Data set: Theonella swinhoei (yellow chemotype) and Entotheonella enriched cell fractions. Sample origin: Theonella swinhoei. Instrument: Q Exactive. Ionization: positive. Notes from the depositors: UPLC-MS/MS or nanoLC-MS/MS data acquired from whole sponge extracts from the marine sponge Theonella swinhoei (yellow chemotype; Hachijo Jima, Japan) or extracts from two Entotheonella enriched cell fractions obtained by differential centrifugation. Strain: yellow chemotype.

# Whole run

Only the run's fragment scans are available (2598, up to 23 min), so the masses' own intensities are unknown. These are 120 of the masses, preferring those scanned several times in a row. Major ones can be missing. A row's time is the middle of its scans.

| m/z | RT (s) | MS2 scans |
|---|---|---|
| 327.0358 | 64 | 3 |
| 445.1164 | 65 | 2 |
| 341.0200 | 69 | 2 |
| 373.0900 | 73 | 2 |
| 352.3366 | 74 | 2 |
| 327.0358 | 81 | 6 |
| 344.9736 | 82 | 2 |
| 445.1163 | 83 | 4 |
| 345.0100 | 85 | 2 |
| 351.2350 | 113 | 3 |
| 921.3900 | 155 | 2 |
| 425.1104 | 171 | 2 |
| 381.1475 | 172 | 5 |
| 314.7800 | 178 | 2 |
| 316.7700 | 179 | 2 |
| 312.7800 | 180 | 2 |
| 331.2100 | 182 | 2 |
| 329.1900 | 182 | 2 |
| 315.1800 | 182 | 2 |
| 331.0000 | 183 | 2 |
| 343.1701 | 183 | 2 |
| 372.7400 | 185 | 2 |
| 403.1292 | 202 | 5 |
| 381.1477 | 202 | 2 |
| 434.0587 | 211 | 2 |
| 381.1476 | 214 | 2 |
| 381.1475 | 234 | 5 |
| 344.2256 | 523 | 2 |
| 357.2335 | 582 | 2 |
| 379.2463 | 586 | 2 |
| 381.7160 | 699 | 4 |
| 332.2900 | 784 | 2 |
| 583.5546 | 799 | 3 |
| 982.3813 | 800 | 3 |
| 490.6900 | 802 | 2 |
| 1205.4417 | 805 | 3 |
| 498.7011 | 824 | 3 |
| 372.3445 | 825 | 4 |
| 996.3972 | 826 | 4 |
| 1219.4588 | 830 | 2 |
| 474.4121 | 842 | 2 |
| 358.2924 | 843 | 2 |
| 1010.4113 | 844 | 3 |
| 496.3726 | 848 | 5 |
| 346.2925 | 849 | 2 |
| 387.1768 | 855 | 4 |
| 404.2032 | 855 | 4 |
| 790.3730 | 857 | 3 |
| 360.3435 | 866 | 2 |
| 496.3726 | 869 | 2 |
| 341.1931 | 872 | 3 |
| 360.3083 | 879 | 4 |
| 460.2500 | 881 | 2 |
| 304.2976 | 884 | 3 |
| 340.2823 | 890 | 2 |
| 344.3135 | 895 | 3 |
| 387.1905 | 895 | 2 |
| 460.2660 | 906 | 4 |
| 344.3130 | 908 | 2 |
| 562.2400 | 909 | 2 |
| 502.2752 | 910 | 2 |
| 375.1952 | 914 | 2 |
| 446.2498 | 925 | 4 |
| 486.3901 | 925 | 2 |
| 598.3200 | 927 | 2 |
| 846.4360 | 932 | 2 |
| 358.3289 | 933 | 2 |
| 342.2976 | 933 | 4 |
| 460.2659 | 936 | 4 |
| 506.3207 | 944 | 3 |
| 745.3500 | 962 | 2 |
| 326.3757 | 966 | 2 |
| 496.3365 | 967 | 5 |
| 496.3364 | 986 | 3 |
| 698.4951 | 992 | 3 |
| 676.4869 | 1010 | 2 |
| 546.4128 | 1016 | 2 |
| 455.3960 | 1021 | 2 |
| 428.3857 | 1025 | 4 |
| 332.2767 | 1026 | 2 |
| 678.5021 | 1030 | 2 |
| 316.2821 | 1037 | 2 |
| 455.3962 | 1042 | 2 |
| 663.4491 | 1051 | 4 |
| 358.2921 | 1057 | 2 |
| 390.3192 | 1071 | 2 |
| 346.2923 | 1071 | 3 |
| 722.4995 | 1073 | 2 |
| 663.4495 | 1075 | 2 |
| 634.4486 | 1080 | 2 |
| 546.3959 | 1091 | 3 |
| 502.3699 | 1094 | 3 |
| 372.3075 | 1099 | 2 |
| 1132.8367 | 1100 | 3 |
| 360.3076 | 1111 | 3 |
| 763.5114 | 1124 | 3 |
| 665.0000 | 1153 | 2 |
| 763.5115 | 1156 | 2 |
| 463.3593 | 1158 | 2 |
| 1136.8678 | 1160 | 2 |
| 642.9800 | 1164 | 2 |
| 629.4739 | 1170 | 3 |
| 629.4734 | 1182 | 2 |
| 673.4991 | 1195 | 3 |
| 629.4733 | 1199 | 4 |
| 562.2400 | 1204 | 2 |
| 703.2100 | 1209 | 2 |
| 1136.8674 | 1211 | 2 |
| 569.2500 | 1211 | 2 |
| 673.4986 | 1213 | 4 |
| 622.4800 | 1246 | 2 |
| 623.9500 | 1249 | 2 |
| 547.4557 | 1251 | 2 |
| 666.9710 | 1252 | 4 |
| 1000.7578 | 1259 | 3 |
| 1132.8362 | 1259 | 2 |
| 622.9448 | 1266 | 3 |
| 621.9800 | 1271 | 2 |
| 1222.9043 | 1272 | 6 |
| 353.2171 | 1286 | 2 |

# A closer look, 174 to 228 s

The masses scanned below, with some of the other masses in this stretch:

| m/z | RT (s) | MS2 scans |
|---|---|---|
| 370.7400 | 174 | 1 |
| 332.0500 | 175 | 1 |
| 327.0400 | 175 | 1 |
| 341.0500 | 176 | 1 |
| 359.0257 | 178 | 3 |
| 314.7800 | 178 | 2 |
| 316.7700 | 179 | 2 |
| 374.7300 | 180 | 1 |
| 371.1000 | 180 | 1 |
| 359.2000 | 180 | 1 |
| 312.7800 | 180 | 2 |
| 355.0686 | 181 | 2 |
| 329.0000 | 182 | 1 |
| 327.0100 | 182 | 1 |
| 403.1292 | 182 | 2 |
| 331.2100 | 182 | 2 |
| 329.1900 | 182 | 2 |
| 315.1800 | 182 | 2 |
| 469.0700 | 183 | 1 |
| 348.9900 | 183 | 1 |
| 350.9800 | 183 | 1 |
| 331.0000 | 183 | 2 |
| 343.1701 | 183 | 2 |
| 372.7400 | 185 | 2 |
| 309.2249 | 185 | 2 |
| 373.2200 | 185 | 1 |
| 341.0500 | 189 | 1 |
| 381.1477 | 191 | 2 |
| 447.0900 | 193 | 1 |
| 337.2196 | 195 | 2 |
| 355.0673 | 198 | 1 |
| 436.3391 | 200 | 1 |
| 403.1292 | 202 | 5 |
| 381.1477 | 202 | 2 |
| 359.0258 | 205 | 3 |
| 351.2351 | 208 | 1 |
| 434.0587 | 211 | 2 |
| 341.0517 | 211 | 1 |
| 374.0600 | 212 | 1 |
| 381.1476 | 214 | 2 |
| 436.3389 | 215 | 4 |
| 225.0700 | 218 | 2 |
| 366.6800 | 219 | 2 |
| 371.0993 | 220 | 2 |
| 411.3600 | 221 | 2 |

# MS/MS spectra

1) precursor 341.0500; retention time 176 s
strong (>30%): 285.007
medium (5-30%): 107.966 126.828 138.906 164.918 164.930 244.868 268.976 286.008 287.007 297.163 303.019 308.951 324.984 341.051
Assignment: Likely siloxane background ion.

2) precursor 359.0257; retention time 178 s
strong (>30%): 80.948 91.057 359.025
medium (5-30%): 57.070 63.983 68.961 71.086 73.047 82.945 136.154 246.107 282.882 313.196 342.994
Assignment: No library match. No confident formula. Small ions: 71.086 C5H11+, 57.070 C4H9+.

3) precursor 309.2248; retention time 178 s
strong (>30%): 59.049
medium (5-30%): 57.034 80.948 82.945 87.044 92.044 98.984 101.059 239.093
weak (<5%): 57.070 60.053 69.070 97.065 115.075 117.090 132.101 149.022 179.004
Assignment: Ion C15H33O6+, likely [M+H]+ of C15H32O6; structure open.

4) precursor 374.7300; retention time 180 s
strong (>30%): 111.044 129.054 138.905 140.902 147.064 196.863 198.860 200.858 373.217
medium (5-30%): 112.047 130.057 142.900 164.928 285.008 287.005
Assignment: Likely inorganic or metal-containing ion. A better scan would help confirm this.

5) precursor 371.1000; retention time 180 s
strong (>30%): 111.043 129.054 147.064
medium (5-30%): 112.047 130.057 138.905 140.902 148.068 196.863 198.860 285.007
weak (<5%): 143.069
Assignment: Reads as magnesium adduct ion (MgC11H23O12+).

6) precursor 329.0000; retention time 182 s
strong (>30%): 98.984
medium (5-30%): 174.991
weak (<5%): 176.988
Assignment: Ion C10H14KN2O4S2+, likely [M+K]+ of C10H14N2O4S2; structure open. Likely class: Benzene and substituted derivatives.

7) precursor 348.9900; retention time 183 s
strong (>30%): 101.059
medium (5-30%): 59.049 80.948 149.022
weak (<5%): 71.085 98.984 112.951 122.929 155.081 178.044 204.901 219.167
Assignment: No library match. No confident formula. Small ions: 101.059 C5H9O2+, 59.049 C3H7O+.

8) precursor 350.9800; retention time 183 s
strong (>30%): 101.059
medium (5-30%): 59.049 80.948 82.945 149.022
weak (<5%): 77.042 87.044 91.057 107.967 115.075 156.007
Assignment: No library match. Formula candidates: C10H12BrN2O7+, score 0.11. Small ions: 101.059 C5H9O2+, 59.049 C3H7O+.

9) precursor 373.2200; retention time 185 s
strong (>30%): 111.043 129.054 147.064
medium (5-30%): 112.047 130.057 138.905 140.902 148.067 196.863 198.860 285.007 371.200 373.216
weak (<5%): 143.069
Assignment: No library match. Formula candidates: C19H33O7+, score 0.40. Small ions: 111.043 C6H7O2+.

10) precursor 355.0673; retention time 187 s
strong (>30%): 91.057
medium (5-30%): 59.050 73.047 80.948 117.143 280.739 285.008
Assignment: Likely siloxane background ion.

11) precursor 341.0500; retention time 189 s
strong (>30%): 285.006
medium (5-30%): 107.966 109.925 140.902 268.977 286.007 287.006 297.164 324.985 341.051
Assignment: Likely siloxane background ion.

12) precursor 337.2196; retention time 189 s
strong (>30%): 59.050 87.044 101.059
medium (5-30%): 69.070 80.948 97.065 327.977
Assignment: Ion C16H33O7+, likely [M+H]+ of C16H32O7; structure open.

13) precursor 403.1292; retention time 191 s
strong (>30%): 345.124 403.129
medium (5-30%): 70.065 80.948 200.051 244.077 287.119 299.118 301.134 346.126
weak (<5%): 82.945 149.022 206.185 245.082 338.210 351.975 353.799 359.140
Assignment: EGTA, C14H24N2O10, [M+Na]+, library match (level 2). SMILES C(COCCOCCN(CC(=O)O)CC(=O)O)N(CC(=O)O)CC(=O)O

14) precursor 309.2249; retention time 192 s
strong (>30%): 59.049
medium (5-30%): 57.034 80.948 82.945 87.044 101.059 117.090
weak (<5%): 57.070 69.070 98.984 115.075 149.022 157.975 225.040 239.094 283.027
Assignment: Ion C15H33O6+, likely [M+H]+ of C15H32O6; structure open.

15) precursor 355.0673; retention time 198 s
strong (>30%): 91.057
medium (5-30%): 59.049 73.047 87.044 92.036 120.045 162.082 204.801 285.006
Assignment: Likely siloxane background ion.

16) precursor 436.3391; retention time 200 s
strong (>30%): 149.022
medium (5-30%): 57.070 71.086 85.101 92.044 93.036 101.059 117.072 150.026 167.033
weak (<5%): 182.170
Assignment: Likely Diisononyl phthalate, CC(C)CCCCCCOC(=O)c1ccccc1C(=O)OCCCCCCC(C)C or a close isomer (C26H42O4, [M+NH4]+).
Chance of each structure for C26H42O4 [M+NH4]+:
- Diisononyl phthalate, CC(C)CCCCCCOC(=O)c1ccccc1C(=O)OCCCCCCC(C)C, p=39%
- Bis(3,5,5-trimethylhexyl) phthalate, CC(CCOC(=O)c1ccccc1C(=O)OCCC(C)CC(C)(C)C)CC(C)(C)C, p=6%
- Dinonyl phthalate, CCCCCCCCCOC(=O)c1ccccc1C(=O)OCCCCCCCCC, p=4%
- other, p=51%

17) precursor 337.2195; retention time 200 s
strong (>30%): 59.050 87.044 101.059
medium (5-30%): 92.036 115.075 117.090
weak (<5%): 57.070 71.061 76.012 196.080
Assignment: Ion C16H33O7+, likely [M+H]+ of C16H32O7; structure open.

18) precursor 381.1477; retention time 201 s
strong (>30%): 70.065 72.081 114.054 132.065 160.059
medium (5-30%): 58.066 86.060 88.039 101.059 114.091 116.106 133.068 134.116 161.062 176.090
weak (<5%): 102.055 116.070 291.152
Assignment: Appears at about the same time as scan 13, and together they fit one molecule, C14H24N2O10, as [M+Na]+ there and [M+H]+ here. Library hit: EGTA; C14H24N2O10; [M+H]+; O=C(O)CN(CCOCCOCCN(CC(=O)O)CC(=O)O)CC(=O)O.

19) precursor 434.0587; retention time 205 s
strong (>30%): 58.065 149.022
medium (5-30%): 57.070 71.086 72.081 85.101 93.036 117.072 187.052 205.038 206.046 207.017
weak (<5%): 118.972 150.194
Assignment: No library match. No confident formula. Small ions: 85.101 C6H13+, 72.081 C4H10N+, 71.086 C5H11+, 58.065 C3H8N+, 57.070 C4H9+.

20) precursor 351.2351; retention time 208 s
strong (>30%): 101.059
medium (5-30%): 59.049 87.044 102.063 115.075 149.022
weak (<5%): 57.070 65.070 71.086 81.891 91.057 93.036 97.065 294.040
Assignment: Ion C17H35O7+, likely [M+H]+ of C17H34O7; structure open.

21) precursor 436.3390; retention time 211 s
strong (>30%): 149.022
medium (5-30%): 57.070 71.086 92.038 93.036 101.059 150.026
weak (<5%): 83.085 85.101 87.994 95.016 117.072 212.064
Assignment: Likely Diisononyl phthalate, CC(C)CCCCCCOC(=O)c1ccccc1C(=O)OCCCCCCC(C)C or a close isomer (C26H42O4, [M+NH4]+). Likely class: Benzene and substituted derivatives.
Chance of each structure for C26H42O4 [M+NH4]+:
- Diisononyl phthalate, CC(C)CCCCCCOC(=O)c1ccccc1C(=O)OCCCCCCC(C)C, p=39%
- Bis(3,5,5-trimethylhexyl) phthalate, CC(CCOC(=O)c1ccccc1C(=O)OCCC(C)CC(C)(C)C)CC(C)(C)C, p=6%
- Dinonyl phthalate, CCCCCCCCCOC(=O)c1ccccc1C(=O)OCCCCCCCCC, p=4%
- other, p=51%

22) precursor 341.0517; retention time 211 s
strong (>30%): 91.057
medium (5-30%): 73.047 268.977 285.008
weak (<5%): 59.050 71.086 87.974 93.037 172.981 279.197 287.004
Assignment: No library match. Formula candidates: C15H18ClN2OS2+, score 0.26.

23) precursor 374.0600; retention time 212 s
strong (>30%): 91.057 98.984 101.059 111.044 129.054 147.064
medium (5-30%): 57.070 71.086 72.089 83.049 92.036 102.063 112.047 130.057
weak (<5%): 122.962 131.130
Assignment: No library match. Formula candidates: C14H17NO9P+, score 0.46. Small ions: 129.054 C6H9O3+, 111.044 C6H7O2+, 101.059 C5H9O2+, 71.086 C5H11+, 57.070 C4H9+.

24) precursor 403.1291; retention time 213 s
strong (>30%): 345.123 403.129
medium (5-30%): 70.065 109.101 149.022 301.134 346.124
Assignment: Likely EGTA, O=C(O)CN(CCOCCOCCN(CC(=O)O)CC(=O)O)CC(=O)O (C14H24N2O10, [M+Na]+).
Chance of each structure for C14H24N2O10 [M+Na]+:
- EGTA, O=C(O)CN(CCOCCOCCN(CC(=O)O)CC(=O)O)CC(=O)O, p=88%
- other, p=12%

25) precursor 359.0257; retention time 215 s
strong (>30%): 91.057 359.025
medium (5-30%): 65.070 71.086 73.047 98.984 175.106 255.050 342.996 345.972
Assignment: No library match. Formula candidates: C14H16ClN2O3S2+, score 0.36. Small ions: 71.086 C5H11+.

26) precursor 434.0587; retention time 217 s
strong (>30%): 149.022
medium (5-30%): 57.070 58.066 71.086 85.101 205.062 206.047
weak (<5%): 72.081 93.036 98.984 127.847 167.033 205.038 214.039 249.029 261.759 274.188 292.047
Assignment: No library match. No confident formula. Small ions: 85.101 C6H13+, 71.086 C5H11+, 58.066 C3H8N+, 57.070 C4H9+.

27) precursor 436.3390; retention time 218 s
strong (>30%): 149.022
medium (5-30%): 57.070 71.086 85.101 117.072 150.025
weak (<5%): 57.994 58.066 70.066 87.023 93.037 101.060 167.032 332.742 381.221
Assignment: Ion C26H46NO4+, likely [M+NH4]+ of C26H42O4; structure open.
Chance of each structure for C26H42O4 [M+NH4]+:
- Dinonyl phthalate, CCCCCCCCCOC(=O)c1ccccc1C(=O)OCCCCCCCCC, p=11%
- Octyl decyl phthalate, CCCCCCCCCCOC(=O)c1ccccc1C(=O)OCCCCCCCC, p=5%
- 1-O-heptyl 2-O-undecyl benzene-1,2-dicarboxylate, CCCCCCCCCCCOC(=O)c1ccccc1C(=O)OCCCCCCC, p=4%
- bis(2-ethylheptyl) benzene-1,2-dicarboxylate, CCCCCC(CC)COC(=O)c1ccccc1C(=O)OCC(CC)CCCCC, p=3%
- other, p=77%

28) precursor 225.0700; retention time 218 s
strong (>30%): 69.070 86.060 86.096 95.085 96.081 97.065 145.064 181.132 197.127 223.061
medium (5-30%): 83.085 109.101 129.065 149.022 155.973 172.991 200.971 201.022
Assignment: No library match. No confident formula. Small ions: 97.065 C6H9O+, 96.081 C6H10N+, 95.085 C7H11+, 86.060 C4H8NO+, 69.070 C5H9+.

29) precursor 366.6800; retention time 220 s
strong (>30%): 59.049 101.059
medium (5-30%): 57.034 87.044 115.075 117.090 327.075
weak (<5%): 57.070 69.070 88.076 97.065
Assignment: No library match. No confident formula. Small ions: 117.090 C6H13O2+, 115.075 C6H11O2+, 101.059 C5H9O2+, 87.044 C4H7O2+, 59.049 C3H7O+.

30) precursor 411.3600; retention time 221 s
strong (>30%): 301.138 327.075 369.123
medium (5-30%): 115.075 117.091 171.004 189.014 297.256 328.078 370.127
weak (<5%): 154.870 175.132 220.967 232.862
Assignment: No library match. No confident formula. Small ions: 117.091 C6H13O2+, 115.075 C6H11O2+.

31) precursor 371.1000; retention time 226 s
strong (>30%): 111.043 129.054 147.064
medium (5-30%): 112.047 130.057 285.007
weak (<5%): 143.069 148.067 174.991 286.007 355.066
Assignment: Reads as magnesium adduct ion (MgC11H23O12+).

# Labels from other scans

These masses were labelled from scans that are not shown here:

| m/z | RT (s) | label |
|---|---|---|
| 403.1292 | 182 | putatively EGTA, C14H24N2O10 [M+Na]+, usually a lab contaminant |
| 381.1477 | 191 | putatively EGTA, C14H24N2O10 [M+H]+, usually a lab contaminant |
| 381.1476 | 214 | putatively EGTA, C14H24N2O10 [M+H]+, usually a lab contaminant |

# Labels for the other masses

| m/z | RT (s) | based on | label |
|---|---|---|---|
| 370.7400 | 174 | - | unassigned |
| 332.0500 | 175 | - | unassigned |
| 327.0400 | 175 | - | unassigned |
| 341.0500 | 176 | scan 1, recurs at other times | probably a siloxane background ion (perhaps background, or a peak's tail) |
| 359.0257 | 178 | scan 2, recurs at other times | unassigned (perhaps background, or a peak's tail) |
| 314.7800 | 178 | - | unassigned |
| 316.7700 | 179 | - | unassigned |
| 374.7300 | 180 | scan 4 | probably an inorganic or metal-containing ion |
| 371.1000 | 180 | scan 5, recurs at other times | probably a magnesium adduct ion (perhaps background, or a peak's tail) |
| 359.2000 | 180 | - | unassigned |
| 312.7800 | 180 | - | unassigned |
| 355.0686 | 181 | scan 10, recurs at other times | probably a siloxane background ion (perhaps background, or a peak's tail) |
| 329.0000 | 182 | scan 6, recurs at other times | probably C10H14N2O4S2 [M+K]+ (perhaps background, or a peak's tail) |
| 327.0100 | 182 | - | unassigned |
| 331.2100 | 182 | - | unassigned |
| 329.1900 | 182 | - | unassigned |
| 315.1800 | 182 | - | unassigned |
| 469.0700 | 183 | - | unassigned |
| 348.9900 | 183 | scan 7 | unassigned |
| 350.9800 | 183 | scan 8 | unassigned |
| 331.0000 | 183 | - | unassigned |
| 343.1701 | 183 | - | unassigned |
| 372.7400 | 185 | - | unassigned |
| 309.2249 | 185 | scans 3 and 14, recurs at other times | probably C15H32O6 [M+H]+ (perhaps background, or a peak's tail) |
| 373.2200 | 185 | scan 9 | unassigned |
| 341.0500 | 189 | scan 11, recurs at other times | probably a siloxane background ion (perhaps background, or a peak's tail) |
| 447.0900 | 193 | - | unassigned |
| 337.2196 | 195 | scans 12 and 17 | probably C16H32O7 [M+H]+ |
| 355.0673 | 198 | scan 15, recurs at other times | probably a siloxane background ion (perhaps background, or a peak's tail) |
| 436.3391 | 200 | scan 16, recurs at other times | likely Diisononyl phthalate or an isomer, C26H42O4 [M+NH4]+, usually a lab contaminant (perhaps background, or a peak's tail) |
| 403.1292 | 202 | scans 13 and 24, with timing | probably [M+Na]+ of the molecule that gives 381.1477 (putatively EGTA), usually a lab contaminant |
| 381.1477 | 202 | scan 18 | putatively EGTA, C14H24N2O10 [M+H]+, usually a lab contaminant |
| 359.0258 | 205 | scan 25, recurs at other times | unassigned (perhaps background, or a peak's tail) |
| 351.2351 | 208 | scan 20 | probably C17H34O7 [M+H]+ |
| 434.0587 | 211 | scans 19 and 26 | unassigned |
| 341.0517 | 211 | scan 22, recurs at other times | unassigned (perhaps background, or a peak's tail) |
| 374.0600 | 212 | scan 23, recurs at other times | unassigned (perhaps background, or a peak's tail) |
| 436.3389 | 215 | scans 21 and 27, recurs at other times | likely Diisononyl phthalate or an isomer, C26H42O4 [M+NH4]+, usually a lab contaminant (perhaps background, or a peak's tail) |
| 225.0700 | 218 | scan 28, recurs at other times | unassigned (perhaps background, or a peak's tail) |
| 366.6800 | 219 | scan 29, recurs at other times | unassigned (perhaps background, or a peak's tail) |
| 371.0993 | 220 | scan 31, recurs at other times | probably a magnesium adduct ion (perhaps background, or a peak's tail) |
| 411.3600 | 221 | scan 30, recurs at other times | unassigned (perhaps background, or a peak's tail) |

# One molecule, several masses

- At 202 s, 2 masses probably come from one molecule, putatively EGTA (C14H24N2O10), usually a lab contaminant: 381.1477 [M+H]+ and 403.1292 [M+Na]+.